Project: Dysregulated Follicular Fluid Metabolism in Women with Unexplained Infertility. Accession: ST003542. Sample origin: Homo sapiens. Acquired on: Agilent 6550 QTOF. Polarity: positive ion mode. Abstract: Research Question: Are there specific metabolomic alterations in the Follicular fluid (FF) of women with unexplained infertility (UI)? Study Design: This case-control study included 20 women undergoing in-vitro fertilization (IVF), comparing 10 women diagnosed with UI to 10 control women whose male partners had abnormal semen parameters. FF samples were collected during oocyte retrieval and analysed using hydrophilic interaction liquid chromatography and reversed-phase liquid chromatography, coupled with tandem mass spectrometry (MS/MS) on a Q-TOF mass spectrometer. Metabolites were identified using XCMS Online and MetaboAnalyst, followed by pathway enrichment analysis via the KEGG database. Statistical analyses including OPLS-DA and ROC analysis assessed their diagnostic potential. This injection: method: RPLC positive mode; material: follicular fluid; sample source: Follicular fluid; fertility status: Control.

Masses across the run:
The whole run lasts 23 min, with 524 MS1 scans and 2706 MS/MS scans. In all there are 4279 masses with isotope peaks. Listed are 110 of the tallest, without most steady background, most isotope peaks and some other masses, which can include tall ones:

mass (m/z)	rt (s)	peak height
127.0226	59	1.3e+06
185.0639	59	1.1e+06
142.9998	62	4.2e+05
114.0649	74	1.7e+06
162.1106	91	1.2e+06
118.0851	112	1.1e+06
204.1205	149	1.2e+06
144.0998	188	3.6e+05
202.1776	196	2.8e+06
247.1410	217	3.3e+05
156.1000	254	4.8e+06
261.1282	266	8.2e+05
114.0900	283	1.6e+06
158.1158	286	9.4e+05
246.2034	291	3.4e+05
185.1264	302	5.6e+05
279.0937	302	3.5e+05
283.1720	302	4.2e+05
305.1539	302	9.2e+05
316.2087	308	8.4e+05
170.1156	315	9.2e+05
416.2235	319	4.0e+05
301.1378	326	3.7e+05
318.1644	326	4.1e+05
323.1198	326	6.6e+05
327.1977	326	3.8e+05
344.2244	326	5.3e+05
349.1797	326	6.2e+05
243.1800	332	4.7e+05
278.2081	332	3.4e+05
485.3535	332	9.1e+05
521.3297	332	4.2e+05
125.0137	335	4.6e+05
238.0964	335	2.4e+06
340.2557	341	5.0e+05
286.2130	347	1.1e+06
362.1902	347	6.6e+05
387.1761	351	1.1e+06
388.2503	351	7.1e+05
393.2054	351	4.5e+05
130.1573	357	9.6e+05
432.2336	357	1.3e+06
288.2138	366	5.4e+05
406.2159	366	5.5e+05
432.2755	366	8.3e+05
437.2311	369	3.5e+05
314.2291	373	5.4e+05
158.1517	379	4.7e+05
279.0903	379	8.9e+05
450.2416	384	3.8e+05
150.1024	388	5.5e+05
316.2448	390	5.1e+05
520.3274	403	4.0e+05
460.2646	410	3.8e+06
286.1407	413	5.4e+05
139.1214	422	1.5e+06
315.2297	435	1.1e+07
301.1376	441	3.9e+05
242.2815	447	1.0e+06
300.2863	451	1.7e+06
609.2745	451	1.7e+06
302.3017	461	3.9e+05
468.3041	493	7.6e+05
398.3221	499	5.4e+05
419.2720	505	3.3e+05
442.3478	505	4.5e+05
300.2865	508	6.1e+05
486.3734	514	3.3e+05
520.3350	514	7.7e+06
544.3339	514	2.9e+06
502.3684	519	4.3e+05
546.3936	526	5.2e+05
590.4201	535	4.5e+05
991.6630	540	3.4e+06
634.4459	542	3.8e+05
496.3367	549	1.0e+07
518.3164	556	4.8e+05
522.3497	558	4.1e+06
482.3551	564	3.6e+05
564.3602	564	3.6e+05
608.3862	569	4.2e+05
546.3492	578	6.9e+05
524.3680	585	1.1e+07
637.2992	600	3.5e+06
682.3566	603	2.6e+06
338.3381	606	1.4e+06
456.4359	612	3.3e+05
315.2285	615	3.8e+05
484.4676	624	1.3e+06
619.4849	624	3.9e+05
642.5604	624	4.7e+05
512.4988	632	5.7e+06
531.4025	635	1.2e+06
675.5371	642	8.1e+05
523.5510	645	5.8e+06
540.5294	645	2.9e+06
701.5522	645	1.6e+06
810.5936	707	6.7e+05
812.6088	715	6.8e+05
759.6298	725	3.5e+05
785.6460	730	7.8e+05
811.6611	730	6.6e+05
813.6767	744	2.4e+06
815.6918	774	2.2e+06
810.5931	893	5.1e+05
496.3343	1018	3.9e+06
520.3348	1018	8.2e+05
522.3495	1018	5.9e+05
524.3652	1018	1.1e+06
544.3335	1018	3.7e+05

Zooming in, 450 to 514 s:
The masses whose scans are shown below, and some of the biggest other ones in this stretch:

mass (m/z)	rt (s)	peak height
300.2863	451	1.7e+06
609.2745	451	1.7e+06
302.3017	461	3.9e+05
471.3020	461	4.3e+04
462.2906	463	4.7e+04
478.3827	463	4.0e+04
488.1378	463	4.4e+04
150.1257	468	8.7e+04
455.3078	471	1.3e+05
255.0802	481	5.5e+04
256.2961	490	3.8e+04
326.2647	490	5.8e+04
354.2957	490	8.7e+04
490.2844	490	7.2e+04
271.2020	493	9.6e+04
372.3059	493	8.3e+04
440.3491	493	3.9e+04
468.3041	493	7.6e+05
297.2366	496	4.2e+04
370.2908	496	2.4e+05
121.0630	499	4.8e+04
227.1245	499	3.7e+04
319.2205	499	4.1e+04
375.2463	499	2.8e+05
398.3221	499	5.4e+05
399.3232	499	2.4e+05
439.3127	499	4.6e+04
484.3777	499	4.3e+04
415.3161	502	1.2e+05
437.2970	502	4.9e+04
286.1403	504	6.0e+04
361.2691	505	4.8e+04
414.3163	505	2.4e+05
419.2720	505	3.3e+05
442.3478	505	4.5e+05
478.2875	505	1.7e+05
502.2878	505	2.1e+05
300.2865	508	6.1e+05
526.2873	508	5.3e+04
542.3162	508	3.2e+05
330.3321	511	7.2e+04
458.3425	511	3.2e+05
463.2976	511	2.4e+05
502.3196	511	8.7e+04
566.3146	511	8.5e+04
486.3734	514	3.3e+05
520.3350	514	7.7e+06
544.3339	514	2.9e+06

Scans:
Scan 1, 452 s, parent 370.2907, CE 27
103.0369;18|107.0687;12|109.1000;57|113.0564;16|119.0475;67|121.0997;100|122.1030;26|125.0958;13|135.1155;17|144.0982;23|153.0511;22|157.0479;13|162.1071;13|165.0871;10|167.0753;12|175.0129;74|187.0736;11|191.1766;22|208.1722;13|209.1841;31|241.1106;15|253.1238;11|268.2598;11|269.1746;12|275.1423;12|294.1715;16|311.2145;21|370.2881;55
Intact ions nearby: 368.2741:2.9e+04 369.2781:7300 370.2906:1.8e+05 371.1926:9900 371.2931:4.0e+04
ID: Fragments with one fitting formula: 135.1155 C10H15+, 125.0958 C8H13O+, 121.0997 C9H13+, 109.1000 C8H13+, 107.0687 C4H11O3+. Formula: undetermined. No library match.

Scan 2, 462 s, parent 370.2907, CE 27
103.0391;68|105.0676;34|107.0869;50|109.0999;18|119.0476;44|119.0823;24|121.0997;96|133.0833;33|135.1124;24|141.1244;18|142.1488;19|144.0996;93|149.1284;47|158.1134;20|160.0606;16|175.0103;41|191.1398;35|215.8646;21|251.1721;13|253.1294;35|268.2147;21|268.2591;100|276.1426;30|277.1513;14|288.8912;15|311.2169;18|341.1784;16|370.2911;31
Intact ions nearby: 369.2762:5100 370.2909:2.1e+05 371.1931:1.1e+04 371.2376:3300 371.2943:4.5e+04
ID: Best ion formula, uncertain: C21H40NO4+. A better scan would help confirm this. Some main peaks are unassigned, so the spectrum may be mixed.

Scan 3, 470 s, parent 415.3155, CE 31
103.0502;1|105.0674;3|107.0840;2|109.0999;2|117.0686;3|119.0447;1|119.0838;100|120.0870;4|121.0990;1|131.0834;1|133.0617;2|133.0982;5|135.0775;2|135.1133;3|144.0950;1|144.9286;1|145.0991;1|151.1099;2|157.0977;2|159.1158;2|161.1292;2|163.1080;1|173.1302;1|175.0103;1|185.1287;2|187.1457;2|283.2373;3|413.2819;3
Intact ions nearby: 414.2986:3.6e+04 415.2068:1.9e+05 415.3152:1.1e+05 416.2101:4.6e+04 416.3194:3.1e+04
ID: Likely formula C27H42O3 ([M+H]+, ion C27H43O3+). A better scan would help confirm this. Confidence 0.87. The spectrum may be mixed.
Peak assignments:
  119.0838 C9H11+

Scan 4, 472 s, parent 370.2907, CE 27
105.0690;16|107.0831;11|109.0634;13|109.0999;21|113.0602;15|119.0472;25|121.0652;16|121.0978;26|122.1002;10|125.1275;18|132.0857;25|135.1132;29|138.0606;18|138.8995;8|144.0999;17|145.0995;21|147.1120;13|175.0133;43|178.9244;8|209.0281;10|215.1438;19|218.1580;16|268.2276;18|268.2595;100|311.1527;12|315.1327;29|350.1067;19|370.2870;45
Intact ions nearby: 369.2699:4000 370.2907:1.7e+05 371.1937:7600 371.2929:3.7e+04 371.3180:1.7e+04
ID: Ion formula C21H40NO4+; adduct and structure open. A better scan would help confirm this.

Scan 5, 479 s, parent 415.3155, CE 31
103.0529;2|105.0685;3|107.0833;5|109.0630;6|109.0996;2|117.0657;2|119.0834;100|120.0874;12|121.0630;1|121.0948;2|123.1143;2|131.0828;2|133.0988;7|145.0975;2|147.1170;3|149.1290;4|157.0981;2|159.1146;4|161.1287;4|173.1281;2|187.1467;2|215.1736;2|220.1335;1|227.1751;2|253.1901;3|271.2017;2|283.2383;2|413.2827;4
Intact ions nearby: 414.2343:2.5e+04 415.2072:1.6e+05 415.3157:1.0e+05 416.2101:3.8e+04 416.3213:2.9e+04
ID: Ion formula C27H43O3+; adduct and structure open. A better scan would help confirm this. Some main peaks are unassigned, so the spectrum may be mixed. The spectrum may be mixed.

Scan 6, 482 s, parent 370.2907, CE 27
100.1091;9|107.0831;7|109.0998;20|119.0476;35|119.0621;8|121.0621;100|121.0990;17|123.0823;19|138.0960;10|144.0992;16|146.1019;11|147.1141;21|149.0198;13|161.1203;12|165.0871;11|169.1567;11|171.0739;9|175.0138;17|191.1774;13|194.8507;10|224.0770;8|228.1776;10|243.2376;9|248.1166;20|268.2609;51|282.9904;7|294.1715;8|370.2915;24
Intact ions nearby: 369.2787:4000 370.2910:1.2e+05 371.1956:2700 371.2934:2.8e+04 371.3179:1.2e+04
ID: Best ion formula, uncertain: C21H40NO4+. A better scan would help confirm this. Some main peaks are unassigned, so the spectrum may be mixed.

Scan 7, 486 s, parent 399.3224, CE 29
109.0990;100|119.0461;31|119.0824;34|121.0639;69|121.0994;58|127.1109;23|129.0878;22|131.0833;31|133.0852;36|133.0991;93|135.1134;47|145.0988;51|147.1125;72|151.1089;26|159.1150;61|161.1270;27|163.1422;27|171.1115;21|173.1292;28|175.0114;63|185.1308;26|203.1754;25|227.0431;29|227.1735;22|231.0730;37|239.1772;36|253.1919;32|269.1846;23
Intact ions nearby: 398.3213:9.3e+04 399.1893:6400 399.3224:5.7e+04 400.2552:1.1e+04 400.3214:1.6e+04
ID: Ion formula C27H43O2+; adduct and structure open. A better scan would help confirm this. Some main peaks are unassigned, so the spectrum may be mixed.

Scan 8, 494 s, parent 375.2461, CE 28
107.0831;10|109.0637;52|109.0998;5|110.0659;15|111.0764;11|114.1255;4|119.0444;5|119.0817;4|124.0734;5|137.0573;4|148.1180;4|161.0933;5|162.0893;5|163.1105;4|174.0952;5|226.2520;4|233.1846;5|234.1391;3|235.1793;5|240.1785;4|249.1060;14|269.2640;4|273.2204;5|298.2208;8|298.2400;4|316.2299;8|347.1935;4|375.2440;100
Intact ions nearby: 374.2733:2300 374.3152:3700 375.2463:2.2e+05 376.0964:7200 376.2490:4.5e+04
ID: Fragments with one fitting formula: 163.1105 C11H15O+, 109.0998 C8H13+. Formula: undetermined. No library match.

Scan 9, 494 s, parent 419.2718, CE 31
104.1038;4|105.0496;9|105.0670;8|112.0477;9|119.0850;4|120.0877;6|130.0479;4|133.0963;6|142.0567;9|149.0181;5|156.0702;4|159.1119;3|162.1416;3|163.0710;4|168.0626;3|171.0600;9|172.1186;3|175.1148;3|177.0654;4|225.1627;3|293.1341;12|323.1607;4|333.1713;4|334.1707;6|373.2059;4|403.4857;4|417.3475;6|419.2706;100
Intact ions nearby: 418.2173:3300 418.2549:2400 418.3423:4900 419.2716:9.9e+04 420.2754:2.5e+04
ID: Fragments with one fitting formula: 130.0479 C5H8NO3+, 119.0850 C9H11+. Formula: undetermined. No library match.

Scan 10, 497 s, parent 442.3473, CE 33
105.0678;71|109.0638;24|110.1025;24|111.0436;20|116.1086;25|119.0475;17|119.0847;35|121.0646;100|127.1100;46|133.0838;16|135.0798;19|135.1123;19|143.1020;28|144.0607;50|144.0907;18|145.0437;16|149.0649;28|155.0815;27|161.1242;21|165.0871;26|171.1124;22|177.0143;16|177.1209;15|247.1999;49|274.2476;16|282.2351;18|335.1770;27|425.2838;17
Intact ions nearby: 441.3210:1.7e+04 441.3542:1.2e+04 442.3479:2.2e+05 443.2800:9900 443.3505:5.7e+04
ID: Fragments with one fitting formula: 135.0798 C9H11O+, 121.0646 C8H9O+, 119.0847 C9H11+, 111.0436 C6H7O2+. Formula: undetermined. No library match.

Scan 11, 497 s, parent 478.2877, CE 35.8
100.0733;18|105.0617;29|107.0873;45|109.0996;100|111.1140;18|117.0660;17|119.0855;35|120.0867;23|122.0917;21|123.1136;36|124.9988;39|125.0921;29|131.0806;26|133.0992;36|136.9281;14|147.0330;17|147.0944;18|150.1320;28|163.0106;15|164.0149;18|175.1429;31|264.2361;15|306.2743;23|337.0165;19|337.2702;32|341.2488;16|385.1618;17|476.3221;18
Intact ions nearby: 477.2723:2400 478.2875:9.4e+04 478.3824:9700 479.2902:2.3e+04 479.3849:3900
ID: LPE 18:2, C23H44NO7P, [M+H]+; lysophosphatidylethanolamine by its class-specific fragments.
Peak assignments:
  109.0996 C8H13+
  119.0855 C9H11+
  133.0992 C10H13+
  337.2702 C21H37O3+

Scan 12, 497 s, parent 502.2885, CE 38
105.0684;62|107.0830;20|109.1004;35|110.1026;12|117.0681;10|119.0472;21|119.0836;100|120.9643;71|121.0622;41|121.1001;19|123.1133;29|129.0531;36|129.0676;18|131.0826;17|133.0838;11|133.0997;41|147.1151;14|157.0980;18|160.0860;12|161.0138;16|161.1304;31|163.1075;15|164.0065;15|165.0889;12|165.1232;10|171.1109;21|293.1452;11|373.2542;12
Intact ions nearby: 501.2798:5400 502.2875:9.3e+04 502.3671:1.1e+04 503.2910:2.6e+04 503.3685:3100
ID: Fragments with one fitting formula: 161.1304 C12H17+, 147.1151 C11H15+, 133.0997 C10H13+, 121.1001 C9H13+, 119.0836 C9H11+, 117.0681 C9H9+, 109.1004 C8H13+, 105.0684 C8H9+. Formula: undetermined. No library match.

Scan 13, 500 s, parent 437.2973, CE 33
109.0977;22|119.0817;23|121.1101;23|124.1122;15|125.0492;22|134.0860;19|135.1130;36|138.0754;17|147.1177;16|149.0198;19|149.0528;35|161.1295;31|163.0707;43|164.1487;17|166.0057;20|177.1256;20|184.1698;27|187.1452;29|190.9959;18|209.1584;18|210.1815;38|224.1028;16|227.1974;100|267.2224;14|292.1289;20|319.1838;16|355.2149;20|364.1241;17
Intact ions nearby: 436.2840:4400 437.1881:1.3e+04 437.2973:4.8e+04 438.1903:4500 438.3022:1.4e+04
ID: Best ion formula, uncertain: C27H42NaO3+. This ion alone may not settle the call. Some main peaks are unassigned, so the spectrum may be mixed.

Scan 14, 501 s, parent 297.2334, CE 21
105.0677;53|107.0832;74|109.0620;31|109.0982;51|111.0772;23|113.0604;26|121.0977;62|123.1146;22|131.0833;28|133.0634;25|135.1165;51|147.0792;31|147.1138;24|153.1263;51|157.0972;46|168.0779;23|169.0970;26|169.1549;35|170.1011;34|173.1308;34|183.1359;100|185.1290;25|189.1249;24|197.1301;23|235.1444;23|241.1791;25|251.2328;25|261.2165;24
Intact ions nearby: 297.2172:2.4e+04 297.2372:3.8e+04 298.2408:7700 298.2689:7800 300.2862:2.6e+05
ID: Fragments with one fitting formula: 135.1165 C10H15+. Formula: undetermined. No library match.

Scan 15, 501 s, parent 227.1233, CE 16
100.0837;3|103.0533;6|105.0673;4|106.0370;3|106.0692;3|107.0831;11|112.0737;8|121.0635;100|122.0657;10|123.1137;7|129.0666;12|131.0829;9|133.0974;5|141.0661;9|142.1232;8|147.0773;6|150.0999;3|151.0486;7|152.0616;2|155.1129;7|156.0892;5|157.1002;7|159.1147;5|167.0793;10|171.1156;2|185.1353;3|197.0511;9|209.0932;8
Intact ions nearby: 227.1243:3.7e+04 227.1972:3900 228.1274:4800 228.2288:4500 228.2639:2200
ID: Formula: undetermined. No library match.

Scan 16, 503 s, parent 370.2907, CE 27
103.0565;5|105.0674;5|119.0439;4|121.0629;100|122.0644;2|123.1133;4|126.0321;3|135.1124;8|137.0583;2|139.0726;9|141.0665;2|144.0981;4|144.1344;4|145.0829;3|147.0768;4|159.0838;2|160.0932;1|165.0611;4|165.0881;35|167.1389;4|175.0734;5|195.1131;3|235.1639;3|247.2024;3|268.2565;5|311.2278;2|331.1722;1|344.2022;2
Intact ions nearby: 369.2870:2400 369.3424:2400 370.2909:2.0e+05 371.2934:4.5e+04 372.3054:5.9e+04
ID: Best ion formula, uncertain: C21H40NO4+. A better scan would help confirm this. Confidence 0.81.
Peak assignments:
  121.0629 C8H9O+
  175.0734 C11H11O2+

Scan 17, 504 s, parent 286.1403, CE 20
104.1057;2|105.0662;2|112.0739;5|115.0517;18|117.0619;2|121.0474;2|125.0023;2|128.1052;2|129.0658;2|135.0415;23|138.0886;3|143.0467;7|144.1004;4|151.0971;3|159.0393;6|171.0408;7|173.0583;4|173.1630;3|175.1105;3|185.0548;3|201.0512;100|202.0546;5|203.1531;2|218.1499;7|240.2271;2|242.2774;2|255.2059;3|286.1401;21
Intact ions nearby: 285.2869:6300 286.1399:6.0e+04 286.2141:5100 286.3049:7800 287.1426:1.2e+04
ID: Ion formula C17H20NO3+; adduct and structure open. A better scan would help confirm this. Some main peaks are unassigned, so the spectrum may be mixed.

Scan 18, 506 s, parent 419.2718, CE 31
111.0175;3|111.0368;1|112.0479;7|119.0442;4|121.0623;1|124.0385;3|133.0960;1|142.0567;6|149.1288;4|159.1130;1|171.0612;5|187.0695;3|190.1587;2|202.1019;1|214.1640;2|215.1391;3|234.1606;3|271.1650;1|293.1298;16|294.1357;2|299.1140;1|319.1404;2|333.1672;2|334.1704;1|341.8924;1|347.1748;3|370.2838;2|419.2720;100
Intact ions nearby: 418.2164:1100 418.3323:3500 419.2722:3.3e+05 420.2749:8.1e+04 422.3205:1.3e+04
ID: Fragments with one fitting formula: 133.0960 C5H13N2O2+, 124.0385 C6H6NO2+, 111.0175 C4H3N2O2+. Formula: undetermined. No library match.

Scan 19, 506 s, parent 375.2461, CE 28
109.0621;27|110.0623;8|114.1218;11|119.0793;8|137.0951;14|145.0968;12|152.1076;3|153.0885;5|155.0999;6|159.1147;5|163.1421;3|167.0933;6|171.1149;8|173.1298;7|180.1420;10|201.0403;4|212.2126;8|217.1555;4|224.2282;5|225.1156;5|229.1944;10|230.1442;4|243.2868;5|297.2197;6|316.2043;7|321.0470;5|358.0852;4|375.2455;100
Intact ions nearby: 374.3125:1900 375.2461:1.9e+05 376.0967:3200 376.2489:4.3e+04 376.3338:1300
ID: Fragments with one fitting formula: 171.1149 C13H15+, 163.1421 C7H19N2O2+, 159.1147 C12H15+, 137.0951 C9H13O+. Formula: undetermined. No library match.

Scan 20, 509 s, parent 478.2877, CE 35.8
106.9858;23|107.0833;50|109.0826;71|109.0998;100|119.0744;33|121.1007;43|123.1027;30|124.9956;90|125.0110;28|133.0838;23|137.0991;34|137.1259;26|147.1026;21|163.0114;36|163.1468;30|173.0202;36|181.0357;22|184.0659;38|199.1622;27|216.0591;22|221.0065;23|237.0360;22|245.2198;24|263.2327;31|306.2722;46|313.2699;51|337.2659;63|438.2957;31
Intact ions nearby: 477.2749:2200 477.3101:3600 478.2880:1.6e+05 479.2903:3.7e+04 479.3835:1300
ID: Fragments with one fitting formula: 163.1468 C12H19+, 121.1007 C9H13+, 109.0998 C8H13+. Formula: undetermined. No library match.

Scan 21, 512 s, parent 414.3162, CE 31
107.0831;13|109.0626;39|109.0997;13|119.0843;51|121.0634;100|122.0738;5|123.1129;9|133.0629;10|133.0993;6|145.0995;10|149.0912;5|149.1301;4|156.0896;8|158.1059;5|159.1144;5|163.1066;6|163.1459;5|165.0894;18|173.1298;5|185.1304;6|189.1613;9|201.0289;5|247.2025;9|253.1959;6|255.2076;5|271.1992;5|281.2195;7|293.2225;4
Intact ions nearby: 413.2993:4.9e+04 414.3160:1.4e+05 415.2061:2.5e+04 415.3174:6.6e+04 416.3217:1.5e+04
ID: Fragments with one fitting formula: 145.0995 C11H13+, 133.0993 C10H13+, 119.0843 C9H11+, 109.0997 C8H13+. Formula: undetermined. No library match.

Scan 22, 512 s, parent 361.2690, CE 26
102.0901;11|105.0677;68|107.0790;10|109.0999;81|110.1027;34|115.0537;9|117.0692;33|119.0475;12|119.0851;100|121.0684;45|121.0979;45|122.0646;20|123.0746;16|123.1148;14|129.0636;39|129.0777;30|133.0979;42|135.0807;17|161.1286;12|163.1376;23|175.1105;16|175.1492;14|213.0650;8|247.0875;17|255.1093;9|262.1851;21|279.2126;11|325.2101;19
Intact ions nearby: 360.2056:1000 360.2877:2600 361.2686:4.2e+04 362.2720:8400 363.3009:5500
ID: Fragments with one fitting formula: 119.0851 C9H11+, 117.0692 C9H9+, 115.0537 C9H7+, 109.0999 C8H13+. Formula: undetermined. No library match.

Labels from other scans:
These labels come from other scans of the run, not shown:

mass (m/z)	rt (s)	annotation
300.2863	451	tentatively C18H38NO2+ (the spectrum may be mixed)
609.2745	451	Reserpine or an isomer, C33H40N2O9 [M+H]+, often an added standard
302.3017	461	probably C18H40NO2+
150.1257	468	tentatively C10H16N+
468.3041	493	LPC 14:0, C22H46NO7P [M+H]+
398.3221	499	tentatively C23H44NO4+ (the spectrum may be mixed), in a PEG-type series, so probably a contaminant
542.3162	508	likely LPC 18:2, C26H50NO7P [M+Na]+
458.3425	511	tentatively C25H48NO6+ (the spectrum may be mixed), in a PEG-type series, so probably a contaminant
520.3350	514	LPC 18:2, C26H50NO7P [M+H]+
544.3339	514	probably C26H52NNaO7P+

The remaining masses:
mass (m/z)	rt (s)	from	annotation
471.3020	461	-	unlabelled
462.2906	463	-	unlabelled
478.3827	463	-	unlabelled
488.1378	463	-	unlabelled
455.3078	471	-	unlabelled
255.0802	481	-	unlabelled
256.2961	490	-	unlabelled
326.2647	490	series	likely an ethoxylated polymer, in a series with steps of C2H4O
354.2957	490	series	likely an ethoxylated polymer, in a series with steps of C2H4O
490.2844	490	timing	probably [M+Na]+ of the molecule that gives 468.3041 (LPC 14:0)
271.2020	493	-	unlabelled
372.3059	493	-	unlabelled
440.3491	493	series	likely an ethoxylated polymer, in a series with steps of C2H4O
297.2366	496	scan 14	unlabelled
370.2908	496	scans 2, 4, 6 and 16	tentatively C21H40NO4+ (the spectrum may be mixed), in a PEG-type series, so probably a contaminant
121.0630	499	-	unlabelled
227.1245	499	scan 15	unlabelled
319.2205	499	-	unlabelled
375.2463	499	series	likely an ethoxylated polymer, in a series with steps of C2H4O
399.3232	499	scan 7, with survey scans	probably an isotope peak of 398.3221, and not the ion that its scan alone suggests
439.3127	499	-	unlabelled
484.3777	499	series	likely an ethoxylated polymer, in a series with steps of C2H4O
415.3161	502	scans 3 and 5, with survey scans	probably an isotope peak of 414.3163, and not the ion that its scan alone suggests
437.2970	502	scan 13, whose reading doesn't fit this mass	unlabelled
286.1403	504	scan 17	probably C17H20NO3+ (the spectrum may be mixed)
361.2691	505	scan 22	unlabelled
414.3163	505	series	likely an ethoxylated polymer, in a series with steps of C2H4O
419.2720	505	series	likely an ethoxylated polymer, in a series with steps of C2H4O
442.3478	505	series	likely an ethoxylated polymer, in a series with steps of C2H4O
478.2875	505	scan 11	LPE 18:2, C23H44NO7P [M+H]+
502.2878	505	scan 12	unlabelled
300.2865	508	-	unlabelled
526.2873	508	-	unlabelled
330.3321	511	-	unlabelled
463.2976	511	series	likely an ethoxylated polymer, in a series with steps of C2H4O
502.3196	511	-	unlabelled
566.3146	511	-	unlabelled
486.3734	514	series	likely an ethoxylated polymer, in a series with steps of C2H4O

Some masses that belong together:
- At 493 s, 2 masses probably come from one molecule, LPC 14:0 (C22H46NO7P): 468.3041 [M+H]+ and 490.2844 [M+Na]+.